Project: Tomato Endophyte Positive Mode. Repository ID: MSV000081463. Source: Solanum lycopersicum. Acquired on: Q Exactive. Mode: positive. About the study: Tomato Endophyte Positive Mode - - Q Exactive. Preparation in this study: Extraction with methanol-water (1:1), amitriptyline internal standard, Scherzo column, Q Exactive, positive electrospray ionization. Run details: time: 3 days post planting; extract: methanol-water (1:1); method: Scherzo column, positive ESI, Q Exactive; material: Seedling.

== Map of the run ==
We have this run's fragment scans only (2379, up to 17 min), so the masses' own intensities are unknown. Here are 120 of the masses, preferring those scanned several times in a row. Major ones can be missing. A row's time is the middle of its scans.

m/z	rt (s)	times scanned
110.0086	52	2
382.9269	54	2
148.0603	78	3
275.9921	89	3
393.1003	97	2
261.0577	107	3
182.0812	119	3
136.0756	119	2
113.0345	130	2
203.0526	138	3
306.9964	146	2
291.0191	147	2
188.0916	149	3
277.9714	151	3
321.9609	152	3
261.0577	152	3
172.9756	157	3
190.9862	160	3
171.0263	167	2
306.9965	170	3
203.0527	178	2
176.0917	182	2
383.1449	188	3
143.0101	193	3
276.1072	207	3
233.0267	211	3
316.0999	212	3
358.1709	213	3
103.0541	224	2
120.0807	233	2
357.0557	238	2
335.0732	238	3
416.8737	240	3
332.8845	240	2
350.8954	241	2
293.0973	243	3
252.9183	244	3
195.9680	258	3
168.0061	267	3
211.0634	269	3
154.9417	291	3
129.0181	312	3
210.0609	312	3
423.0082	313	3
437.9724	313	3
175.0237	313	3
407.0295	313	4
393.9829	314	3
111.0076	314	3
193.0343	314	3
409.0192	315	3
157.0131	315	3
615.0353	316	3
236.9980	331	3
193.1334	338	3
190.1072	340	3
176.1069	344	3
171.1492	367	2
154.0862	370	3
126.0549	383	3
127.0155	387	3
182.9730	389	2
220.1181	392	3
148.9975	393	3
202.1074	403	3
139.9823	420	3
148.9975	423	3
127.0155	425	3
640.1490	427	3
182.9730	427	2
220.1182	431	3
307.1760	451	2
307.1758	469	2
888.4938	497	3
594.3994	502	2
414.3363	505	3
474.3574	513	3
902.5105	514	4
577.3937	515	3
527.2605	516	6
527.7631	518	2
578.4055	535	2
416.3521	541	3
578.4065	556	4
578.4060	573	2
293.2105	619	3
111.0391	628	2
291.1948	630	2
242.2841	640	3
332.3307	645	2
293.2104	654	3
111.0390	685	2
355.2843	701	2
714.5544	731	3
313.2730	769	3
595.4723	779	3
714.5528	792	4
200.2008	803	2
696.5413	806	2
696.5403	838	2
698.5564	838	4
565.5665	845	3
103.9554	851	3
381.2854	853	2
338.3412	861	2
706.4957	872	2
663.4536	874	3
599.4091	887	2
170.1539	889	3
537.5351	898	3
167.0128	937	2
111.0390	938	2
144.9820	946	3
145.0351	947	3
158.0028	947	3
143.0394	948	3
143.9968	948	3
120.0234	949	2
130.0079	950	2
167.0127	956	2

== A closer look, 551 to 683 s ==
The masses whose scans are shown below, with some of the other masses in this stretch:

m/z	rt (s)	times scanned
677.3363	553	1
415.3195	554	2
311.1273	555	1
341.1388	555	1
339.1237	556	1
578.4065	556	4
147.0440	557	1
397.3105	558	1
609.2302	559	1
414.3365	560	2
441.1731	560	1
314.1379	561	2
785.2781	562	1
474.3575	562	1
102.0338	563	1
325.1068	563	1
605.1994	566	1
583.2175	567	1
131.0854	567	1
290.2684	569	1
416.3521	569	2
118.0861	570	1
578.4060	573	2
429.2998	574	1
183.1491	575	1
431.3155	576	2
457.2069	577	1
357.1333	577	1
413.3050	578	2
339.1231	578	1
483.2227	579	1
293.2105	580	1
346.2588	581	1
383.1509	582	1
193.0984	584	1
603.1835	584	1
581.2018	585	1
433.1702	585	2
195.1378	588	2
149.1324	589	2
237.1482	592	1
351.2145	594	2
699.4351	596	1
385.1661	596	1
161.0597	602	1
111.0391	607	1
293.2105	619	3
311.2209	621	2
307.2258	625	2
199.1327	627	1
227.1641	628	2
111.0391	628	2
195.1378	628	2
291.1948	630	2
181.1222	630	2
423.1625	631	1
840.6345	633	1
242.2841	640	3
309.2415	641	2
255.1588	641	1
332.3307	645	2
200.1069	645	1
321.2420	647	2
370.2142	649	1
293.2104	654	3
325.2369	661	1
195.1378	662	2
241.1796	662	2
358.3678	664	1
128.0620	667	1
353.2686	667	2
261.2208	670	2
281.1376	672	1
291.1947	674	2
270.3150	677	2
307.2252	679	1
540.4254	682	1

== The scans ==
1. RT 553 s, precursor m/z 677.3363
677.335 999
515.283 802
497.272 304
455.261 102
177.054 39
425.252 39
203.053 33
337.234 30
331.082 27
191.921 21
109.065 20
Losses from the precursor: C6H10O5 to 515.283, C6H12O6 to 497.272. Formula candidates: C30H54NaO15+, score 0.34. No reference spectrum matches.

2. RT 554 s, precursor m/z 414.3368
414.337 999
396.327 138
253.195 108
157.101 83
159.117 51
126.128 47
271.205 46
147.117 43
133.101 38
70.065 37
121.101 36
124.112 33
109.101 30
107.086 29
Solasodine, C27H43NO2, [M+H]+, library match (level 2). SMILES CC1CCC2(NC1)OC1CC3C4CC=C5CC(O)CCC5(C)C4CCC3(C)C1C2C Isomers are not excluded. Compound class: Lipids and lipid-like molecules > Steroids and steroid derivatives.
Peak formulas, by exact mass: 70.065 = C4H8N+; 107.086 = C8H11+; 109.101 = C8H13+; 121.101 = C9H13+; 124.112 = C8H14N+; 126.128 = C8H16N+; 133.101 = C10H13+; 147.117 = C11H15+; 157.101 = C12H13+; 159.117 = C12H15+; 253.195 = C19H25+; 271.205 = C19H27O+; 396.327 = C27H42NO+ (H2O lost); 414.337 = C27H44NO2+ (precursor)

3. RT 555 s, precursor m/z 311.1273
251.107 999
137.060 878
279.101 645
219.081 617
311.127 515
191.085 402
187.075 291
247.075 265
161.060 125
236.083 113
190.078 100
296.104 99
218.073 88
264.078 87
Ion formula C19H19O4+; adduct and structure open. Confidence 1.00.
Peak formulas, by exact mass: 137.060 = C8H9O2+; 161.060 = C10H9O2+; 187.075 = C12H11O2+; 190.078 = C15H10+•; 191.085 = C15H11+; 219.081 = C16H11O+ (C3H8O3 lost); 236.083 = C16H12O2+•; 247.075 = C17H11O2+; 251.107 = C17H15O2+ (C2H4O2 lost); 279.101 = C18H15O3+ (CH4O lost); 311.127 = C19H19O4+ (precursor)

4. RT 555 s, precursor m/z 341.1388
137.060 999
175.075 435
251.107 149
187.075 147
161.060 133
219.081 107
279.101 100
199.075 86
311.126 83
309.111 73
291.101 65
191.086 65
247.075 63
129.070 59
Ion formula C20H21O5+; adduct and structure open. Confidence 1.00.
Peak formulas, by exact mass: 129.070 = C10H9+; 137.060 = C8H9O2+; 161.060 = C10H9O2+; 175.075 = C11H11O2+; 187.075 = C12H11O2+; 191.086 = C15H11+; 199.075 = C13H11O2+; 219.081 = C16H11O+; 247.075 = C17H11O2+; 251.107 = C17H15O2+ (C3H6O3 lost); 279.101 = C18H15O3+ (C2H6O2 lost); 291.101 = C19H15O3+; 309.111 = C19H17O4+ (CH4O lost); 311.126 = C19H19O4+ (CH2O lost)

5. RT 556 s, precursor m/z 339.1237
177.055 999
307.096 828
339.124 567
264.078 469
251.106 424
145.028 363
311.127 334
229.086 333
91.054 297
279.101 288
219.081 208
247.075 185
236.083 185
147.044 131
Ion formula C20H19O5+; adduct and structure open. Confidence 1.00.
Peak formulas, by exact mass: 91.054 = C7H7+; 145.028 = C9H5O2+; 147.044 = C9H7O2+; 177.055 = C10H9O3+; 219.081 = C16H11O+; 229.086 = C14H13O3+; 236.083 = C16H12O2+•; 247.075 = C17H11O2+ (C3H8O3 lost); 251.106 = C17H15O2+ (C3H4O3 lost); 264.078 = C17H12O3+•; 279.101 = C18H15O3+ (C2H4O2 lost); 307.096 = C19H15O4+ (CH4O lost); 311.127 = C19H19O4+ (CO lost); 339.124 = C20H19O5+ (precursor)

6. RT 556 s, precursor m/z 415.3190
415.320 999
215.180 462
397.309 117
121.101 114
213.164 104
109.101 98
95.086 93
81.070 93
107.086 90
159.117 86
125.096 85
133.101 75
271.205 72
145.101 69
Ion formula C27H43O3+; adduct and structure open. Confidence 1.00.
Candidates for C27H42O3 [M+H]+, with the chance of each: 0.11 CC1COC23OC4CC5C6CCC7CC(O)CCC7(C)C6CCC5(C)C4C2(C)C3C1; 0.08 C=C1C2C(CC3C4CCC5CC(O)CCC5(C)C4CCC32C)OC12CCC(C)CO2; 0.04 Pseudodiosgenin, CC1=C(CCC(C)CO)OC2CC3C4CC=C5CC(O)CCC5(C)C4CCC3(C)C12; 0.77 something else
Peak formulas, by exact mass: 81.070 = C6H9+; 95.086 = C7H11+; 107.086 = C8H11+; 109.101 = C8H13+; 121.101 = C9H13+; 125.096 = C8H13O+; 133.101 = C10H13+; 145.101 = C11H13+; 159.117 = C12H15+; 213.164 = C16H21+; 215.180 = C16H23+; 271.205 = C19H27O+; 397.309 = C27H41O2+ (H2O lost); 415.320 = C27H43O3+ (precursor)

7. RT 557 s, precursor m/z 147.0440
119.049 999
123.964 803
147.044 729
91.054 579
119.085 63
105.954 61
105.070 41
Ion formula C9H7O2+; adduct and structure open. Confidence 1.00.
Peak formulas, by exact mass: 91.054 = C7H7+ (C2O2 lost); 119.049 = C8H7O+ (CO lost); 147.044 = C9H7O2+ (precursor)

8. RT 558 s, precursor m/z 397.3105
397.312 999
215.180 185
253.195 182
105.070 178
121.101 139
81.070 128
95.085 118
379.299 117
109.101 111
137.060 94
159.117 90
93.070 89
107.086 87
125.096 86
Ion formula C27H41O2+; adduct and structure open. Confidence 1.00.
Peak formulas, by exact mass: 81.070 = C6H9+; 93.070 = C7H9+; 95.085 = C7H11+; 105.070 = C8H9+; 107.086 = C8H11+; 109.101 = C8H13+; 121.101 = C9H13+; 125.096 = C8H13O+; 137.060 = C8H9O2+; 159.117 = C12H15+; 215.180 = C16H23+; 253.195 = C19H25+; 379.299 = C27H39O+ (H2O lost); 397.312 = C27H41O2+ (precursor)

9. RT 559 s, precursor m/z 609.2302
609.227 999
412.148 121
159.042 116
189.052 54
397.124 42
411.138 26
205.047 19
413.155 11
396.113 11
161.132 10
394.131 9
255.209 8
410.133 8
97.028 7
Tentatively COc1cc(CC2COC(c3cc(OC)c(OC(CO)C(O)c4ccc(O)c(OC)c4)c(OC)c3)C2CO)ccc1O or a related isomer (C31H38O11, [M+Na]+). Confidence 0.51.
Candidates for C31H38O11 [M+Na]+, with the chance of each: 0.25 COc1cc(CC2COC(c3cc(OC)c(OC(CO)C(O)c4ccc(O)c(OC)c4)c(OC)c3)C2CO)ccc1O; 0.24 COc1cc(C(O)C(CO)Oc2c(OC)cc(C3Oc4c(OC)cc(CCCO)cc4C3CO)cc2OC)ccc1O; 0.51 something else
Peak formulas, by exact mass: 97.028 = C5H5O2+; 159.042 = C8H8NaO2+; 161.132 = C12H17+; 189.052 = C9H10NaO3+; 205.047 = C9H10NaO4+; 412.148 = C21H25NaO7+•; 413.155 = C21H26NaO7+; 609.227 = C31H38NaO11+ (precursor)

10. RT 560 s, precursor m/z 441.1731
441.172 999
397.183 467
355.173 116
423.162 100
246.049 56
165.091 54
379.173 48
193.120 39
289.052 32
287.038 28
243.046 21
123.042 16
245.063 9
Likely formula C19H30O10 ([M+Na]+, ion C19H30NaO10+). Confidence 0.98.
Candidates for C19H30O10 [M+Na]+, with the chance of each: 0.12 CC(C)C1=CC(OC2OC(COC(=O)CC(=O)O)C(O)C(O)C2O)C(C)(O)CC1; 0.08 C=CC(C)(O)CCC=C(C)COC1OC(COC(=O)CC(=O)O)C(O)C(O)C1O (in silico); 0.80 something else
Peak formulas, by exact mass: 165.091 = C10H13O2+; 193.120 = C10H18NaO2+; 243.046 = C8H12NaO7+; 287.038 = C9H12NaO9+; 289.052 = C9H14NaO9+; 355.173 = C16H28NaO7+ (C3H2O3 lost); 379.173 = C18H28NaO7+ (CH2O3 lost); 397.183 = C18H30NaO8+ (CO2 lost); 423.162 = C19H28NaO9+ (H2O lost); 441.172 = C19H30NaO10+ (precursor)

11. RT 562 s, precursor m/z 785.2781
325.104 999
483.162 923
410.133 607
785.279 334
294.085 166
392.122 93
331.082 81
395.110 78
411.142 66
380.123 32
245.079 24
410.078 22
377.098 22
Likely formula C41H46O14 ([M+Na]+, ion C41H46NaO14+). Confidence 0.75.
Peak formulas, by exact mass: 294.085 = C16H15NaO4+•; 325.104 = C17H18NaO5+; 331.082 = C17H15O7+; 395.110 = C20H20NaO7+; 410.133 = C21H23NaO7+•; 411.142 = C21H24NaO7+; 483.162 = C24H28NaO9+; 785.279 = C41H46NaO14+ (precursor)

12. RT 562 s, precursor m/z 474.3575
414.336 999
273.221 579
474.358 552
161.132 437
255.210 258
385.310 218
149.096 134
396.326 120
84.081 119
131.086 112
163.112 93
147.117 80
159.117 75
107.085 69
Ion formula C29H48NO4+; adduct and structure open. Confidence 1.00. Likely class: Steroids and steroid derivatives.
Peak formulas, by exact mass: 84.081 = C5H10N+; 107.085 = C8H11+; 131.086 = C10H11+; 147.117 = C11H15+; 149.096 = C10H13O+; 159.117 = C12H15+; 161.132 = C12H17+; 163.112 = C11H15O+; 255.210 = C19H27+; 273.221 = C19H29O+; 385.310 = C26H41O2+ (C3H7NO2 lost); 396.326 = C27H42NO+ (C2H6O3 lost); 414.336 = C27H44NO2+ (C2H4O2 lost); 474.358 = C29H48NO4+ (precursor)

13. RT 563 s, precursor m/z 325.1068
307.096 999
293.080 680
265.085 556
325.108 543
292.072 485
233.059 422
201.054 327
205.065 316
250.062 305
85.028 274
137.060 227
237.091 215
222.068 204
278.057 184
Ion formula C19H17O5+; adduct and structure open. Confidence 1.00.
Peak formulas, by exact mass: 85.028 = C4H5O2+; 137.060 = C8H9O2+; 201.054 = C12H9O3+; 205.065 = C15H9O+; 222.068 = C15H10O2+•; 233.059 = C16H9O2+ (C3H8O3 lost); 237.091 = C16H13O2+ (C3H4O3 lost); 250.062 = C16H10O3+•; 265.085 = C17H13O3+ (C2H4O2 lost); 278.057 = C17H10O4+•; 292.072 = C18H12O4+•; 293.080 = C18H13O4+ (CH4O lost); 307.096 = C19H15O4+ (H2O lost); 325.108 = C19H17O5+ (precursor)

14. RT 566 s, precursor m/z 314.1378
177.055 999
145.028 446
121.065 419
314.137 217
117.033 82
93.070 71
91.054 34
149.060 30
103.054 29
feruloyltyramine, C18H19NO4, [M+H]+, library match (level 2). SMILES c1(O)ccc(C=CC(=O)NCCc2ccc(O)cc2)cc1OC. Class: Benzenoids > Phenols.
Peak formulas, by exact mass: 91.054 = C7H7+ benzyl/tropylium; 93.070 = C7H9+; 103.054 = C8H7+; 117.033 = C8H5O+; 121.065 = C8H9O+; 145.028 = C9H5O2+; 149.060 = C9H9O2+; 177.055 = C10H9O3+ feruloyl acylium; 314.137 = C18H20NO4+ (precursor)

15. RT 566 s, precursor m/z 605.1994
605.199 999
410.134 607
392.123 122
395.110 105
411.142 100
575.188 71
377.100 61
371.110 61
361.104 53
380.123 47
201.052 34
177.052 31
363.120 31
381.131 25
Likely formula C31H34O11 ([M+Na]+, ion C31H34NaO11+). Confidence 0.99. Likely class: 2-arylbenzofuran flavonoids.
Candidates for C31H34O11 [M+Na]+, with the chance of each: 0.18 COc1cc(C(=O)C(CO)Oc2c(OC)cc(C3Oc4c(OC)cc(C=CCO)cc4C3CO)cc2OC)ccc1O (in silico); 0.82 something else
Peak formulas, by exact mass: 177.052 = C8H10NaO3+; 201.052 = C10H10NaO3+; 361.104 = C20H18NaO5+; 363.120 = C20H20NaO5+; 371.110 = C18H20NaO7+; 377.100 = C20H18NaO6+; 381.131 = C20H22NaO6+; 392.123 = C21H21NaO6+•; 395.110 = C20H20NaO7+; 410.134 = C21H23NaO7+•; 575.188 = C30H32NaO10+ (CH2O lost); 605.199 = C31H34NaO11+ (precursor)

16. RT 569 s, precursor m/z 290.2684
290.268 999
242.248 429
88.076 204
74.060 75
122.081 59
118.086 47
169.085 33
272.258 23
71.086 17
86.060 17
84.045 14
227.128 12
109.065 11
Ion formula C16H36NO3+; adduct and structure open. Confidence 0.99. Likely class: Organonitrogen compounds.
Peak formulas, by exact mass: 74.060 = C3H8NO+; 88.076 = C4H10NO+; 118.086 = C5H12NO2+; 122.081 = C4H12NO3+; 242.248 = C15H32NO+ (CH4O2 lost); 272.258 = C16H34NO2+ (H2O lost); 290.268 = C16H36NO3+ (precursor)

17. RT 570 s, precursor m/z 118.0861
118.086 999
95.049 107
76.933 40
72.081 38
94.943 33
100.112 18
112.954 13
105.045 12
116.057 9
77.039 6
Tentative composition C5H12NO2+. This spectrum alone may not be enough to confirm it.

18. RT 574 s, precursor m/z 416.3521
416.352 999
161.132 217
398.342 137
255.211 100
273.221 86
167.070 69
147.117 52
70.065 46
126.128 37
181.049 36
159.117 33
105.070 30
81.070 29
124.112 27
C27H45NO2, seen as [M+H]+. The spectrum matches Tomatidine, C1CC2(C)C(CC3OC4(CCC(C)CN4)C(C)C32)C2CCC3CC(O)CCC3(C)C12 (MSI level 2). Class: Lipids and lipid-like molecules / Steroids and steroid derivatives.
Peak formulas, by exact mass: 70.065 = C4H8N+; 81.070 = C6H9+; 105.070 = C8H9+; 124.112 = C8H14N+; 126.128 = C8H16N+; 147.117 = C11H15+; 159.117 = C12H15+; 161.132 = C12H17+; 255.211 = C19H27+; 273.221 = C19H29O+; 398.342 = C27H44NO+ (H2O lost); 416.352 = C27H46NO2+ (precursor)

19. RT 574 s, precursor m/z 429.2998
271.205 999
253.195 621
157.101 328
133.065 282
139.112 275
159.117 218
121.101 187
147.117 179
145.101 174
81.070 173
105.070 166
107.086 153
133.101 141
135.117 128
Likely formula C27H40O4 ([M+H]+, ion C27H41O4+). Confidence 0.82.
Candidates for C27H40O4 [M+H]+, with the chance of each: 0.13 C=C1COC2(OC3CC4C5CC=C6CC(O)CCC6(C)C5CCC4(C)C3C2C)C(O)C1 (in silico); 0.05 CC1COC2(OC3CC4C5CC(O)C6CC=CCC6(C)C5CCC4(C)C3C2C)C(=O)C1; 0.04 CC1CC=C(C(C)C2C(O)CC3C4CC=C5CC(O)CCC5(C)C4CCC32C)OC1=O; 0.03 Neoruscogenin, C=C1CCC2(OC1)OC1CC3C4CC=C5CC(O)CC(O)C5(C)C4CCC3(C)C1C2C; 0.75 something else
Peak formulas, by exact mass: 81.070 = C6H9+; 105.070 = C8H9+; 107.086 = C8H11+; 121.101 = C9H13+; 133.065 = C9H9O+; 133.101 = C10H13+; 135.117 = C10H15+; 139.112 = C9H15O+; 145.101 = C11H13+; 147.117 = C11H15+; 157.101 = C12H13+; 159.117 = C12H15+; 253.195 = C19H25+; 271.205 = C19H27O+

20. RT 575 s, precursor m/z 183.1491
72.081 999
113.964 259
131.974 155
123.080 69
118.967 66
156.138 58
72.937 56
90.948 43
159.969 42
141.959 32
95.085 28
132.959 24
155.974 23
Likely formula C10H18N2O ([M+H]+, ion C10H19N2O+). Confidence 0.95.
Peak formulas, by exact mass: 72.081 = C4H10N+; 123.080 = C8H11O+ (C2H8N2 lost); 156.138 = C9H18NO+ (HCN lost)

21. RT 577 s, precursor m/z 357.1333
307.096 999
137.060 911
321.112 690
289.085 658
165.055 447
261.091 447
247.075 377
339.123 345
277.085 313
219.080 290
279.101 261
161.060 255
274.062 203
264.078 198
Ion formula C20H21O6+; adduct and structure open. Confidence 1.00.
Peak formulas, by exact mass: 137.060 = C8H9O2+; 161.060 = C10H9O2+; 165.055 = C9H9O3+; 219.080 = C16H11O+; 247.075 = C17H11O2+; 261.091 = C18H13O2+; 264.078 = C17H12O3+•; 274.062 = C18H10O3+•; 277.085 = C18H13O3+; 279.101 = C18H15O3+ (C2H6O3 lost); 289.085 = C19H13O3+; 307.096 = C19H15O4+; 321.112 = C20H17O4+ (2 H2O lost); 339.123 = C20H19O5+ (H2O lost)

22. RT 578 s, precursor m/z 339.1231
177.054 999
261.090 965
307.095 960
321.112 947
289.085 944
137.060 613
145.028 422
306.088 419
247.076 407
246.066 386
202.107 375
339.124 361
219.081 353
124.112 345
Ion formula C20H19O5+; adduct and structure open. Confidence 1.00.
Peak formulas, by exact mass: 137.060 = C8H9O2+; 145.028 = C9H5O2+; 177.054 = C10H9O3+; 219.081 = C16H11O+; 246.066 = C17H10O2+•; 247.076 = C17H11O2+ (C3H8O3 lost); 261.090 = C18H13O2+ (C2H6O3 lost); 289.085 = C19H13O3+; 306.088 = C19H14O4+•; 307.095 = C19H15O4+ (CH4O lost); 321.112 = C20H17O4+ (H2O lost); 339.124 = C20H19O5+ (precursor)

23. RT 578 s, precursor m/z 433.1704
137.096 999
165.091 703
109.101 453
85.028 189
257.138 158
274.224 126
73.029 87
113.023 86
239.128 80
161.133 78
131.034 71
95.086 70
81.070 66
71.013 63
Tentative composition C19H29O11+. Confidence 0.56.
Peak formulas, by exact mass: 71.013 = C3H3O2+; 73.029 = C3H5O2+; 81.070 = C6H9+; 85.028 = C4H5O2+; 95.086 = C7H11+; 109.101 = C8H13+; 113.023 = C5H5O3+; 131.034 = C5H7O4+; 137.096 = C9H13O+; 161.133 = C12H17+; 165.091 = C10H13O2+; 239.128 = C13H19O4+; 257.138 = C13H21O5+

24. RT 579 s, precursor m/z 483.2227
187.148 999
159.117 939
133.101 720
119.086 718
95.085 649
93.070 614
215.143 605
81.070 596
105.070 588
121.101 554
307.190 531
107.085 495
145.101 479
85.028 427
Ion formula C24H35O10+; adduct and structure open. Confidence 0.95.
Peak formulas, by exact mass: 81.070 = C6H9+; 85.028 = C4H5O2+; 93.070 = C7H9+; 95.085 = C7H11+; 105.070 = C8H9+; 107.085 = C8H11+; 119.086 = C9H11+; 121.101 = C9H13+; 133.101 = C10H13+; 145.101 = C11H13+; 159.117 = C12H15+; 187.148 = C14H19+; 215.143 = C15H19O+; 307.190 = C18H27O4+

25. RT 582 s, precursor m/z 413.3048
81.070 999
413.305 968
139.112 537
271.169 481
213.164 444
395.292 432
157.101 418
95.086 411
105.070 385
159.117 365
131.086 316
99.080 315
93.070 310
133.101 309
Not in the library, but it fragments like Pregnenolone acetate (CC(=O)OC1CCC2(C)C(=CCC3C2CCC2(C)C(C(C)=O)CCC32)C1) offset by +54.0470 = +C4H6. Ion C27H41O3+, neutral C27H40O3. Treat the relationship as a lead only.
Peak formulas, by exact mass: 81.070 = C6H9+; 93.070 = C7H9+; 95.086 = C7H11+; 105.070 = C8H9+; 131.086 = C10H11+; 133.101 = C10H13+; 139.112 = C9H15O+; 157.101 = C12H13+; 159.117 = C12H15+; 213.164 = C16H21+; 413.305 = C27H41O3+ (precursor)

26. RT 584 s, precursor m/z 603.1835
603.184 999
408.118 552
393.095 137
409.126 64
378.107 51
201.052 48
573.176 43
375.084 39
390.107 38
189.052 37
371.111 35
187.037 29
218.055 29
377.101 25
Likely formula C31H32O11 ([M+Na]+, ion C31H32NaO11+). Confidence 0.99. Likely class: 2-arylbenzofuran flavonoids.
Candidates for C31H32O11 [M+Na]+, with the chance of each: 0.16 COc1cc(C(=O)C(CO)Oc2c(OC)cc(C3Oc4c(OC)cc(C=CC=O)cc4C3CO)cc2OC)ccc1O (in silico); 0.84 something else
Peak formulas, by exact mass: 187.037 = C9H8NaO3+; 189.052 = C9H10NaO3+; 201.052 = C10H10NaO3+; 375.084 = C20H16NaO6+; 393.095 = C20H18NaO7+; 408.118 = C21H21NaO7+•; 573.176 = C30H30NaO10+ (CH2O lost); 603.184 = C31H32NaO11+ (precursor)

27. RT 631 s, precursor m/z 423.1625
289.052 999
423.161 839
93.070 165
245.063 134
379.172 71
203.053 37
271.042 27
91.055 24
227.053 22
Likely formula C19H28O9 ([M+Na]+, ion C19H28NaO9+). Confidence 0.97. Likely class: Prenol lipids.
Peak formulas, by exact mass: 93.070 = C7H9+; 245.063 = C8H14NaO7+; 289.052 = C9H14NaO9+; 379.172 = C18H28NaO7+ (CO2 lost); 423.161 = C19H28NaO9+ (precursor)

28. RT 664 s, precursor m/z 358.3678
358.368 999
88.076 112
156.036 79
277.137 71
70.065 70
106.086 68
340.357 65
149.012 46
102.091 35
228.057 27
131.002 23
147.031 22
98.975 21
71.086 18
Tentative composition C22H48NO2+. Confidence 0.89.
Peak formulas, by exact mass: 71.086 = C5H11+; 340.357 = C22H46NO+ (H2O lost); 358.368 = C22H48NO2+ (precursor)

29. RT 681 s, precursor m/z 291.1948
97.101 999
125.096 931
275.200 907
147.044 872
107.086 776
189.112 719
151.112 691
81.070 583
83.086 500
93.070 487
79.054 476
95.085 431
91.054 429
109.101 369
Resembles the [M+H-H2O]+ spectrum of FA 18:3;O2 (m/z 293.2111); the precursor differs by -H2. That gives C18H27O3+. Treat the relationship as a lead only.
Peak formulas, by exact mass: 79.054 = C6H7+; 81.070 = C6H9+; 83.086 = C6H11+; 91.054 = C7H7+; 93.070 = C7H9+; 95.085 = C7H11+; 97.101 = C7H13+; 107.086 = C8H11+; 109.101 = C8H13+; 125.096 = C8H13O+; 151.112 = C10H15O+

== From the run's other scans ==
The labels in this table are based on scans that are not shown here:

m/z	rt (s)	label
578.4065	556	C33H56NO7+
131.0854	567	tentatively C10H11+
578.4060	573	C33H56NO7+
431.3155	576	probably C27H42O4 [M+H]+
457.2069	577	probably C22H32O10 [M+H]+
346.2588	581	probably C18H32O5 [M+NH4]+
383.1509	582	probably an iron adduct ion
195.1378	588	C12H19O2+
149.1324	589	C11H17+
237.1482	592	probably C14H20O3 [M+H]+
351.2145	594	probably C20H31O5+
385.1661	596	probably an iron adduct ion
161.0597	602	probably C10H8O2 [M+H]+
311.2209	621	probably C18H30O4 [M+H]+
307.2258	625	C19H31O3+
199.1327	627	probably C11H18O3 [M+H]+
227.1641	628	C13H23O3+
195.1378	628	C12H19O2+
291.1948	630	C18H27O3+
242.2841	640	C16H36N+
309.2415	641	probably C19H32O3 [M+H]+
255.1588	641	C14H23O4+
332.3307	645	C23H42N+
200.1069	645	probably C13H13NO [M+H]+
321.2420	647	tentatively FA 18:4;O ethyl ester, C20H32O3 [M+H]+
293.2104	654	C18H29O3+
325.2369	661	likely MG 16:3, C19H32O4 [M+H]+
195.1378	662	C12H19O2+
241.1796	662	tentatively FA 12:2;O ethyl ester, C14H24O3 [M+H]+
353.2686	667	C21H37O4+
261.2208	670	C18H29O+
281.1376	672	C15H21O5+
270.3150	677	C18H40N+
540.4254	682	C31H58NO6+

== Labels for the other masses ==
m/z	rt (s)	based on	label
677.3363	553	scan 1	unknown
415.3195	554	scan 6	C27H43O3+
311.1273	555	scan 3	C19H19O4+
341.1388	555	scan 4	C20H21O5+
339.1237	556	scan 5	C20H19O5+
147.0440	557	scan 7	C9H7O2+
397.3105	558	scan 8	C27H41O2+
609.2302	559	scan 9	tentatively COc1cc(CC2COC(c3cc(OC)c(OC(CO)C(O)c4ccc(O)c(OC)c4)c(OC)c3)C2CO)ccc1O or an isomer, C31H38O11 [M+Na]+
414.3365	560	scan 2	putatively Solasodine, C27H43NO2 [M+H]+
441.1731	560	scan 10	probably C19H30O10 [M+Na]+
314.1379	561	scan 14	putatively feruloyltyramine, C18H19NO4 [M+H]+
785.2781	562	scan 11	probably C41H46O14 [M+Na]+
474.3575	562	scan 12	C29H48NO4+
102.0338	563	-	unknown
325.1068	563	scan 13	C19H17O5+
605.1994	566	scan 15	probably C31H34O11 [M+Na]+
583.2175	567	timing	probably [M+H]+ of the molecule that gives 605.1994 (C31H34O11)
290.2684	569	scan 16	C16H36NO3+
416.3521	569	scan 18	putatively Tomatidine, C27H45NO2 [M+H]+
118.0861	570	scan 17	tentatively C5H12NO2+
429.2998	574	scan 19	probably C27H40O4 [M+H]+
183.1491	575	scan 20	probably C10H18N2O [M+H]+
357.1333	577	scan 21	C20H21O6+
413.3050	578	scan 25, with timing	probably [M+H-H2O]+ of the molecule that gives 431.3155 (C27H42O4)
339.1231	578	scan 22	C20H19O5+
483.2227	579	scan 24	C24H35O10+
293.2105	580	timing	probably [M+H-2H2O]+ of the molecule that gives 346.2588 (C18H32O5)
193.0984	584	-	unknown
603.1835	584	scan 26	probably C31H32O11 [M+Na]+
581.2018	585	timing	probably [M+H]+ of the molecule that gives 603.1835 (C31H32O11)
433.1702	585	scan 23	tentatively C19H29O11+
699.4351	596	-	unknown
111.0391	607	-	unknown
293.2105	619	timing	probably [M+H-H2O]+ of the molecule that gives 311.2209 (C18H30O4)
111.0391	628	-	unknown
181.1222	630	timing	probably [M+H-H2O]+ of the molecule that gives 199.1327 (C11H18O3)
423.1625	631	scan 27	probably C19H28O9 [M+Na]+
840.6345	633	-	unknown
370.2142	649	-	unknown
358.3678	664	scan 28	tentatively C22H48NO2+
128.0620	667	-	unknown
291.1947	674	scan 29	C18H27O3+
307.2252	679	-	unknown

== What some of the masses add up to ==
- At 566 s, 2 masses probably come from one molecule, C31H34O11: 605.1994 [M+Na]+ and 583.2175 [M+H]+.
- At 576 s, 2 masses probably come from one molecule, C27H42O4: 431.3155 [M+H]+ and 413.3050 [M+H-H2O]+.
- At 581 s, 2 masses probably come from one molecule, C18H32O5: 346.2588 [M+NH4]+ and 293.2105 [M+H-2H2O]+.
- At 584 s, 2 masses probably come from one molecule, C31H32O11: 603.1835 [M+Na]+ and 581.2018 [M+H]+.
- At 621 s, 2 masses probably come from one molecule, C18H30O4: 311.2209 [M+H]+ and 293.2105 [M+H-H2O]+.
- At 627 s, 2 masses probably come from one molecule, C11H18O3: 199.1327 [M+H]+ and 181.1222 [M+H-H2O]+.